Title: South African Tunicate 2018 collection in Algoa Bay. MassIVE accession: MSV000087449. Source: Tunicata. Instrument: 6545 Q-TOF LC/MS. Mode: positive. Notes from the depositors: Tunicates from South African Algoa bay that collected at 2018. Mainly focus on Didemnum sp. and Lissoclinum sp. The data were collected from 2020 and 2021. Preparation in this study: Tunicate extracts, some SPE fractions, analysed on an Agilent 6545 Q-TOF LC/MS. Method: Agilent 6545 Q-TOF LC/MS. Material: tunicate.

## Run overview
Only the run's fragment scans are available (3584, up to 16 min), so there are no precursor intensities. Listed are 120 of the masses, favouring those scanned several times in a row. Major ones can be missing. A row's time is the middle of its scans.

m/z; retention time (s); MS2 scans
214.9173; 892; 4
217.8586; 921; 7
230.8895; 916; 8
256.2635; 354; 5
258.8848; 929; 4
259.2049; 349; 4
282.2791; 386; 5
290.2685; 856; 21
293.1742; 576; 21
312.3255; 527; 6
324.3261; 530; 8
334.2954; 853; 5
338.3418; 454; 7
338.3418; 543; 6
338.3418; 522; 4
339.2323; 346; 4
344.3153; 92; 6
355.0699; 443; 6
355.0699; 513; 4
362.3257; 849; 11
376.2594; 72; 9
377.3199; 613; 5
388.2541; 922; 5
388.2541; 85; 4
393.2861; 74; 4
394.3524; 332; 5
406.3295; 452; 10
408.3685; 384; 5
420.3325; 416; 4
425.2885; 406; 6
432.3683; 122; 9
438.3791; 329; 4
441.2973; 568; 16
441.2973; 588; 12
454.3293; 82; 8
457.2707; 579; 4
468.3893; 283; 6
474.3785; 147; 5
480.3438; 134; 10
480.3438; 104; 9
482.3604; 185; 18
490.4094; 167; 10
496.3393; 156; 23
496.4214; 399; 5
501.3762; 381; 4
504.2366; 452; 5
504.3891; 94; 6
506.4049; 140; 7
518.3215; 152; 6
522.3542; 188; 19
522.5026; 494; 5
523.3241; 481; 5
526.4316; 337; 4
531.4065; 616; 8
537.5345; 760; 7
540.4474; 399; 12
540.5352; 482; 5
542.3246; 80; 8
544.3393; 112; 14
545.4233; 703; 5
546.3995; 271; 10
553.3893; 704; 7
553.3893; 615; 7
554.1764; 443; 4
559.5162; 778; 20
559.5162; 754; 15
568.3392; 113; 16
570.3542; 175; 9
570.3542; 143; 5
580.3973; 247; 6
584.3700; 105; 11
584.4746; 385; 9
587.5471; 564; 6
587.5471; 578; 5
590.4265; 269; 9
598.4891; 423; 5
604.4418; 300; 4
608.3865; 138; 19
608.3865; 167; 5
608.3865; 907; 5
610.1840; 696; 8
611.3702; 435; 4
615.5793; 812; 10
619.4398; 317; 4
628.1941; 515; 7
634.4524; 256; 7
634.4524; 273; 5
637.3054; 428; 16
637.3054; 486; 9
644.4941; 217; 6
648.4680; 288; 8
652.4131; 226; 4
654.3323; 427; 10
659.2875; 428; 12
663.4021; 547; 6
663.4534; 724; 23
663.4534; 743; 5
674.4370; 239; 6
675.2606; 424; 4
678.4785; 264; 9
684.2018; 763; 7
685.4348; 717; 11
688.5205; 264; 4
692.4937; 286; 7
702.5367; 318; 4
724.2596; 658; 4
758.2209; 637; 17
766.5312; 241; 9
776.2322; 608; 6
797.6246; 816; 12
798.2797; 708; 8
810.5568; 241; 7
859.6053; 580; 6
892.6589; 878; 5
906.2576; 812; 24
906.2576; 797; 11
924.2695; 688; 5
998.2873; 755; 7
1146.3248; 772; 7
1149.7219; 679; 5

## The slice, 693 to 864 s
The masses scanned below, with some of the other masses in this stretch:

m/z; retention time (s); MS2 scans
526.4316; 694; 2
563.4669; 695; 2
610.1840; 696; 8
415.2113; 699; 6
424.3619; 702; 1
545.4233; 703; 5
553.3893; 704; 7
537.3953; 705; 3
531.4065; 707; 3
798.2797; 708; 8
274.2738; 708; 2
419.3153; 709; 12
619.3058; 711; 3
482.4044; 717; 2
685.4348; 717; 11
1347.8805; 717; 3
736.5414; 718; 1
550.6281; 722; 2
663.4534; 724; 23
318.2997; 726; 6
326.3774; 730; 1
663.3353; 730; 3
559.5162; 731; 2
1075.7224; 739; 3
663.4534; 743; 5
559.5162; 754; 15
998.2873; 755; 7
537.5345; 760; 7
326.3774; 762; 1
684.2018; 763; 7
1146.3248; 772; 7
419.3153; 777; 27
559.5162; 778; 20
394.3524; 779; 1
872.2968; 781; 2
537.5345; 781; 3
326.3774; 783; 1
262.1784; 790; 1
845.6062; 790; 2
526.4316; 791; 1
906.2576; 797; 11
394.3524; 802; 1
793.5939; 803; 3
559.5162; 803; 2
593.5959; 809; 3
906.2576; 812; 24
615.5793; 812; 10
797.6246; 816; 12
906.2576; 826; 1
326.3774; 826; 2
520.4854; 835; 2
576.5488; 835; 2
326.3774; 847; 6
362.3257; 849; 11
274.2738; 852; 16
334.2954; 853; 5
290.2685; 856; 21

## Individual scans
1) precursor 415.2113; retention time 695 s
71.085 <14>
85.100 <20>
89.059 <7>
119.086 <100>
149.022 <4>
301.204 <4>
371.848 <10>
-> The ion is C24H31O6+. A better scan would help confirm this.
Peak assignments:
- 119.086 C9H11+
- 85.100 C6H13+
- 71.085 C5H11+

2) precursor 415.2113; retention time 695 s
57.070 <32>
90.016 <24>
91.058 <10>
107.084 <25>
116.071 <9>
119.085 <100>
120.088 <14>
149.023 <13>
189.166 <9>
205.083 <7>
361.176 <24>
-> Tentative composition C24H31O6+.
Ranked candidates:
- Gelomulide O, CC(=O)OC1CC(OC(C)=O)C2(C)C(CCC34OC3C3=C(C)C(=O)OC3CC42)C1(C)C as [M+H-H2O]+: 0.16
- CCc1ccc(C2OC3COC(c4ccc(CC)cc4)OC3C(C(O)CO)O2)cc1 as [M+H]+: 0.05
- none of these: 0.79
Peak assignments:
- 149.023 C8H5O3+
- 119.085 C9H11+
- 57.070 C4H9+

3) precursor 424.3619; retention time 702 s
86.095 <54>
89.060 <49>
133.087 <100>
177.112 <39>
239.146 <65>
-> Tentative composition C22H50NO6+. This spectrum alone may not be enough to confirm it.

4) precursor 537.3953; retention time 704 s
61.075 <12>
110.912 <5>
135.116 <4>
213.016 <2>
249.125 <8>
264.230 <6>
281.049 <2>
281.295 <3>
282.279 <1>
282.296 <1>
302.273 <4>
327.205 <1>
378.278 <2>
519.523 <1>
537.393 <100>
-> Tentative composition C35H53O4+. A better scan would help confirm this.

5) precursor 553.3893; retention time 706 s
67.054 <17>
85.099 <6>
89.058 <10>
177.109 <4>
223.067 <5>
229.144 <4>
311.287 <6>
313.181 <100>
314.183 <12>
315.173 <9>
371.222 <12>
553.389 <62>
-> Tentative composition C30H58NaO5S+.
Ranked candidates for C30H58O5S [M+Na]+:
- Didodecyl 3,3'-sulphinylbispropionate, CCCCCCCCCCCCOC(=O)CC[S+]([O-])CCC(=O)OCCCCCCCCCCCC: 0.21
- none of these: 0.79
Peak assignments:
- 553.389 C30H58NaO5S+ (precursor)
- 371.222 C18H36NaO4S+
- 313.181 C15H30NaO3S+
- 67.054 C5H7+

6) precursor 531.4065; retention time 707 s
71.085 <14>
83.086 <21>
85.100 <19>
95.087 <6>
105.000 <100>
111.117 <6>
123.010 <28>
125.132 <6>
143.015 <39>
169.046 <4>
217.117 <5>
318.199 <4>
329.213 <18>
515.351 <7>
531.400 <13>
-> [M+H]+ of C30H58O5S; probably CCCCCCCCCCCCOC(=O)CCSCCC(=O)OCCCCCCC(O)CCCCC or a near isomer.
Peak assignments:
- 329.213 C18H33O3S+
- 143.015 C6H7O2S+
- 125.132 C9H17+
- 111.117 C8H15+
- 105.000 C3H5O2S+
- 85.100 C6H13+
- 83.086 C6H11+
- 71.085 C5H11+

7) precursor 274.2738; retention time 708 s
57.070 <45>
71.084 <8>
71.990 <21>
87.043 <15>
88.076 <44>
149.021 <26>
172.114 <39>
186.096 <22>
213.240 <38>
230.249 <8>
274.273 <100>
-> The ion is C16H36NO2+.

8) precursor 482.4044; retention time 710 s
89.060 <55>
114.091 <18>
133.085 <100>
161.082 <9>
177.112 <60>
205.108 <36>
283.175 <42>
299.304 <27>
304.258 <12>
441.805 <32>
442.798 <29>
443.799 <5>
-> Ion C25H56NO7+, likely [M+NH4]+ of C25H52O7; structure open. Class: Organooxygen compounds. A better scan would help confirm this.
Ranked candidates for C25H52O7 [M+NH4]+:
- CCCCCCCCCCCCCOCCOCCOCCOCCOCCOCCO: 0.22
- CCCCCCCCCCCC(C)OCCOCCOCCOCCOCCOCCO (in silico): 0.05
- none of these: 0.73
Peak assignments:
- 283.175 C12H27O7+
- 205.108 C9H17O5+
- 161.082 C7H13O4+

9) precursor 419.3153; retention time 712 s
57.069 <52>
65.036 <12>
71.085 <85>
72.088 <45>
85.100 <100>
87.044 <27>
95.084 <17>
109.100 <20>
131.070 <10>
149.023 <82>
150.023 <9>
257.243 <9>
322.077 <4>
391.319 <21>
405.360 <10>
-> Ion C26H43O4+, likely [M+H]+ of C26H42O4; structure open. Class: Benzene and substituted derivatives. A better scan would help confirm this.
Ranked candidates for C26H42O4 [M+H]+:
- Diisononyl phthalate, CC(C)CCCCCCOC(=O)c1ccccc1C(=O)OCCCCCCC(C)C: 0.27
- Octyl decyl phthalate, CCCCCCCCCCOC(=O)c1ccccc1C(=O)OCCCCCCCC: 0.04
- Dinonyl phthalate, CCCCCCCCCOC(=O)c1ccccc1C(=O)OCCCCCCCCC: 0.03
- none of these: 0.66
Peak assignments:
- 391.319 C25H43O3+
- 149.023 C8H5O3+
- 131.070 C6H11O3+
- 109.100 C8H13+
- 87.044 C4H7O2+
- 85.100 C6H13+
- 71.085 C5H11+
- 57.069 C4H9+

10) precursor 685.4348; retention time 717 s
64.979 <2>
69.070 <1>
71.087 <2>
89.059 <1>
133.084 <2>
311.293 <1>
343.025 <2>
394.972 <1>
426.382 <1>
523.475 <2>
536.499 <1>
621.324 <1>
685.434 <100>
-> Tentative composition C42H63NaO4P+. Another ion of the same compound would help confirm this.

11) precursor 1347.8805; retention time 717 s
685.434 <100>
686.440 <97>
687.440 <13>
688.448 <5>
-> The ion is C84H126NaO8P2+. Another ion of the same compound would help confirm this. Some main peaks are unassigned, so the spectrum may be mixed.

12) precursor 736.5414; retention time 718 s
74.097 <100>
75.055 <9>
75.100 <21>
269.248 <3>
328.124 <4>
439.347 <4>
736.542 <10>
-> Tentative composition C51H71NNaO+.
Peak assignments:
- 736.542 C51H71NNaO+ (precursor)
- 74.097 C4H12N+

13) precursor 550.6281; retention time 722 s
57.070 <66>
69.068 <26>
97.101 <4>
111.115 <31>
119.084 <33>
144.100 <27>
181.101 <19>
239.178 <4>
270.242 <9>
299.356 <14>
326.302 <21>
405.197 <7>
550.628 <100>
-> The ion is C38H80N+.

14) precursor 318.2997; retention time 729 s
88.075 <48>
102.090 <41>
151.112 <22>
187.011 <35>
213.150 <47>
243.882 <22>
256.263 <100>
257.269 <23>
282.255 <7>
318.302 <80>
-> Fragments with one fitting formula: 88.075 C4H10NO+.

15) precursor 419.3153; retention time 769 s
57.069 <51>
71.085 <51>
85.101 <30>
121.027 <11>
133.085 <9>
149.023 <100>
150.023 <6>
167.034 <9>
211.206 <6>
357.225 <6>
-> Diisononyl phthalate, C26H42O4, [M+H]+, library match (level 2). SMILES CC(C)CCCCCCOC(=O)c1ccccc1C(=O)OCCCCCCC(C)C Stereochemistry is not determined.
Peak assignments:
- 149.023 C8H5O3+
- 85.101 C6H13+
- 71.085 C5H11+
- 57.069 C4H9+

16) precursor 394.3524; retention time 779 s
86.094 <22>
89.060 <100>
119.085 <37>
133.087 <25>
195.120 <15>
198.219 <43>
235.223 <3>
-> Tentative composition C21H48NO5+.
Ranked candidates for C21H44O5 [M+NH4]+:
- 2-[2-[2-(2-tridecoxyethoxy)ethoxy]ethoxy]ethanol, CCCCCCCCCCCCCOCCOCCOCCOCCO: 0.23
- none of these: 0.77
Peak assignments:
- 119.085 C9H11+

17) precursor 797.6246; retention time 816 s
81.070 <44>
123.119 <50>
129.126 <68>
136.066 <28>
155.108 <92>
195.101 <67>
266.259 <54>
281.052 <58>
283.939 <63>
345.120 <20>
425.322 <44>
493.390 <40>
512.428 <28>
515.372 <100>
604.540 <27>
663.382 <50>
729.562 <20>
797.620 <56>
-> Losses from the precursor: C5H8 to 729.562. Fragments with one fitting formula: 81.070 C6H9+.

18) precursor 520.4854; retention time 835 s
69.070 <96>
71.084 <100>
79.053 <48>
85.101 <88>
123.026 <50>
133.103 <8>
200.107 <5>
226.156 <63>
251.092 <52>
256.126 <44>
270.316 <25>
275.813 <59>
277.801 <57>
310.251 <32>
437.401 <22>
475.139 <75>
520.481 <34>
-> Fragments with one fitting formula: 85.101 C6H13+, 69.070 C5H9+.

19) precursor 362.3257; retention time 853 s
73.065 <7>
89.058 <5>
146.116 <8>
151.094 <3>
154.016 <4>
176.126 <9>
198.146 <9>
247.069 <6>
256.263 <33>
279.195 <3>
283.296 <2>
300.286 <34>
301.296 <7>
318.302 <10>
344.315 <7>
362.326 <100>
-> The ion is C20H44NO4+. A better scan would help confirm this.

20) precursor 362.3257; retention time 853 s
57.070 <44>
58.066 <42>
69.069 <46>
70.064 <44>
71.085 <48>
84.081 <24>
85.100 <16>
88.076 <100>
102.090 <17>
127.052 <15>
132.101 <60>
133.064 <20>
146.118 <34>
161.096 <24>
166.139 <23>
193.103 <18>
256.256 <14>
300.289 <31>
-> Tentative composition C20H44NO4+.
Ranked candidates for C20H43NO4 [M+H]+:
- CCCCCCCCCCCCN(CCOCCO)CCOCCO: 0.37
- none of these: 0.63
Peak assignments:
- 300.289 C18H38NO2+
- 146.118 C7H16NO2+
- 102.090 C5H12NO+
- 88.076 C4H10NO+
- 84.081 C5H10N+
- 71.085 C5H11+
- 70.064 C4H8N+
- 69.069 C5H9+
- 58.066 C3H8N+
- 57.070 C4H9+

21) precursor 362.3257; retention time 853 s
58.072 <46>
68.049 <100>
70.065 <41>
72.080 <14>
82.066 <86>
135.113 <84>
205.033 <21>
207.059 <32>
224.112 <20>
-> The ion is C20H44NO4+. A better scan would help confirm this.
Ranked candidates for C20H43NO4 [M+H]+:
- CCCCCCCCCCCCN(CCOCCO)CCOCCO: 0.31
- none of these: 0.69
Peak assignments:
- 82.066 C5H8N+
- 72.080 C4H10N+
- 70.065 C4H8N+
- 68.049 C4H6N+

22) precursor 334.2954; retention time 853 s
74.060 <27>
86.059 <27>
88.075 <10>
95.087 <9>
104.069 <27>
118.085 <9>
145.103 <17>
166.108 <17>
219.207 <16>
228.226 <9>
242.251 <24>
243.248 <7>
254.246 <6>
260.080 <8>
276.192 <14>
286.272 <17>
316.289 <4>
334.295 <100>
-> Tentative composition C18H40NO4+.

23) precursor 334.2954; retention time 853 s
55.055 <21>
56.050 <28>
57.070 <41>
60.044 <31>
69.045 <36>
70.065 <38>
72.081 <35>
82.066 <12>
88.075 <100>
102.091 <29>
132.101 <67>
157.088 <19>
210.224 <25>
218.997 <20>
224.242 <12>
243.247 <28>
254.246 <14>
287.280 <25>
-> Tentative composition C18H40NO4+.
Ranked candidates for C18H39NO4 [M+H]+:
- 2-[2-[decyl-[2-(2-hydroxyethoxy)ethyl]amino]ethoxy]ethanol, CCCCCCCCCCN(CCOCCO)CCOCCO: 0.14
- none of these: 0.86
Peak assignments:
- 132.101 C6H14NO2+
- 102.091 C5H12NO+
- 88.075 C4H10NO+
- 72.081 C4H10N+
- 70.065 C4H8N+
- 60.044 C2H6NO+
- 57.070 C4H9+
- 56.050 C3H6N+
- 55.055 C4H7+

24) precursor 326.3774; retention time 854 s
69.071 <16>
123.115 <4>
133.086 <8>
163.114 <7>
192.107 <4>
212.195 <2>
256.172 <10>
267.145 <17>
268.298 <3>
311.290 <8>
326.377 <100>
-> The ion is C22H48N+. A better scan would help confirm this.

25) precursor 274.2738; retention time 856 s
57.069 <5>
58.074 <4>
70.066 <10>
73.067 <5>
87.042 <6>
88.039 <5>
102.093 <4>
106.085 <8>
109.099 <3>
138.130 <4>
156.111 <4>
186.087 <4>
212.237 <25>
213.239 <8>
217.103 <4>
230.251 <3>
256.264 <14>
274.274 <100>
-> Ion C16H36NO2+, likely [M+H]+ of C16H35NO2; structure open.

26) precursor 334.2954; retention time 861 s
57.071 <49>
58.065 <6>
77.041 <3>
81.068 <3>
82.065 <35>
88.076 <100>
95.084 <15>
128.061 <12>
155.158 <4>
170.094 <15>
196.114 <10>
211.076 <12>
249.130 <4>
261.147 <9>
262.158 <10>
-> Tentative composition C18H40NO4+.
Peak assignments:
- 88.076 C4H10NO+
- 82.065 C5H8N+
- 58.065 C3H8N+

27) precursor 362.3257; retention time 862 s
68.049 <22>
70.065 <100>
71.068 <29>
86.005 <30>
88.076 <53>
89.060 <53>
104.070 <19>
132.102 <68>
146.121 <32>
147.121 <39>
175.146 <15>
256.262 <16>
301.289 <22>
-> Tentative composition C20H44NO4+.
Ranked candidates for C20H43NO4 [M+H]+:
- CCCCCCCCCCCCN(CCOCCO)CCOCCO: 0.17
- N-(1,1-dipropoxybutyl)-1,1-dipropoxybutan-1-amine, CCCOC(CCC)(NC(CCC)(OCCC)OCCC)OCCC: 0.03
- none of these: 0.80
Peak assignments:
- 256.262 C16H34NO+
- 132.102 C6H14NO2+
- 104.070 C4H10NO2+
- 88.076 C4H10NO+
- 70.065 C4H8N+
- 68.049 C4H6N+

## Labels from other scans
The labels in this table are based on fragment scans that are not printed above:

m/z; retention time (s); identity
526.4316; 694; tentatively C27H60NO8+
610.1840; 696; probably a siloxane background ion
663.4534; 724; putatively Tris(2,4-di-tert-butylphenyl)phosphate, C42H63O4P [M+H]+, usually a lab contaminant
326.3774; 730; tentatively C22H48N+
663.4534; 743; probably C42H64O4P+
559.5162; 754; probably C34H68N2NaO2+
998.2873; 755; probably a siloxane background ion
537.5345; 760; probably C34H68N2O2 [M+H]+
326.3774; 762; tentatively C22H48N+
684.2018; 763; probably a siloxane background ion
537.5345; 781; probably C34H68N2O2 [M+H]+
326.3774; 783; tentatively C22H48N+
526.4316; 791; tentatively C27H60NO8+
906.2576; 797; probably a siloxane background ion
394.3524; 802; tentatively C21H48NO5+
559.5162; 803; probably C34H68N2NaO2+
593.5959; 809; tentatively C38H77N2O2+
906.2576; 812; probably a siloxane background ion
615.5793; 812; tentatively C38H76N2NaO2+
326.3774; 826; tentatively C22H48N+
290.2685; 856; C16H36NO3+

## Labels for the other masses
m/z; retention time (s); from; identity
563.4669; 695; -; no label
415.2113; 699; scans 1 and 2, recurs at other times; probably C24H31O6+ (perhaps background, or a peak's tail)
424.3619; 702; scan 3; tentatively C22H50NO6+
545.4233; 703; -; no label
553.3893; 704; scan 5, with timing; probably [M+Na]+ of the molecule that gives 531.4065 (likely CCCCCCCCCCCCOC(=O)CCSCCC(=O)OCCCCCCC(O)CCCCC or an isomer), usually a lab contaminant
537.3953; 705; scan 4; tentatively C35H53O4+
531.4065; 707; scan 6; likely CCCCCCCCCCCCOC(=O)CCSCCC(=O)OCCCCCCC(O)CCCCC or an isomer, C30H58O5S [M+H]+, usually a lab contaminant
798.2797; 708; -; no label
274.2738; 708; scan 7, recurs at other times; probably C16H36NO2+ (perhaps background, or a peak's tail)
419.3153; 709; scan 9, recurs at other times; probably C26H42O4 [M+H]+ (perhaps background, or a peak's tail)
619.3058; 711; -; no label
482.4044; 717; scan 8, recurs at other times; probably C25H52O7 [M+NH4]+ (perhaps background, or a peak's tail)
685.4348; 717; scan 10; tentatively C42H63NaO4P+
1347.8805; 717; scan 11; probably C84H126NaO8P2+ (the spectrum may be mixed)
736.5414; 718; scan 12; tentatively C51H71NNaO+
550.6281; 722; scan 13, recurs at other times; probably C38H80N+ (perhaps background, or a peak's tail)
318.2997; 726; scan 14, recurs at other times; no label (perhaps background, or a peak's tail)
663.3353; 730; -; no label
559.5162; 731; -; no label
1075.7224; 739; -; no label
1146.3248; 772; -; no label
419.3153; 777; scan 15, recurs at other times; putatively Diisononyl phthalate or an isomer, C26H42O4 [M+H]+, usually a lab contaminant (perhaps background, or a peak's tail)
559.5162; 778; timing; probably [M+Na]+ of the molecule that gives 537.5345 (C34H68N2O2)
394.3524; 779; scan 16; tentatively C21H48NO5+
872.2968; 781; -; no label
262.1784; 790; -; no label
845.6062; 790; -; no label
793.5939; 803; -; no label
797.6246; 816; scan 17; no label
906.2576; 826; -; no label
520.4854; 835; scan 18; no label
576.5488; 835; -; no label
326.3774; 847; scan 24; probably C22H48N+
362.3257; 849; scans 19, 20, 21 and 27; probably C20H44NO4+
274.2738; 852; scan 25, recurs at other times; probably C16H35NO2 [M+H]+ (perhaps background, or a peak's tail)
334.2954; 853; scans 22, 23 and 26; tentatively C18H40NO4+

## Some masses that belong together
- At 707 s, 2 masses probably come from one molecule, likely CCCCCCCCCCCCOC(=O)CCSCCC(=O)OCCCCCCC(O)CCCCC or an isomer (C30H58O5S), usually a lab contaminant: 531.4065 [M+H]+ and 553.3893 [M+Na]+.
- At 781 s, 2 masses probably come from one molecule, C34H68N2O2: 537.5345 [M+H]+ and 559.5162 [M+Na]+.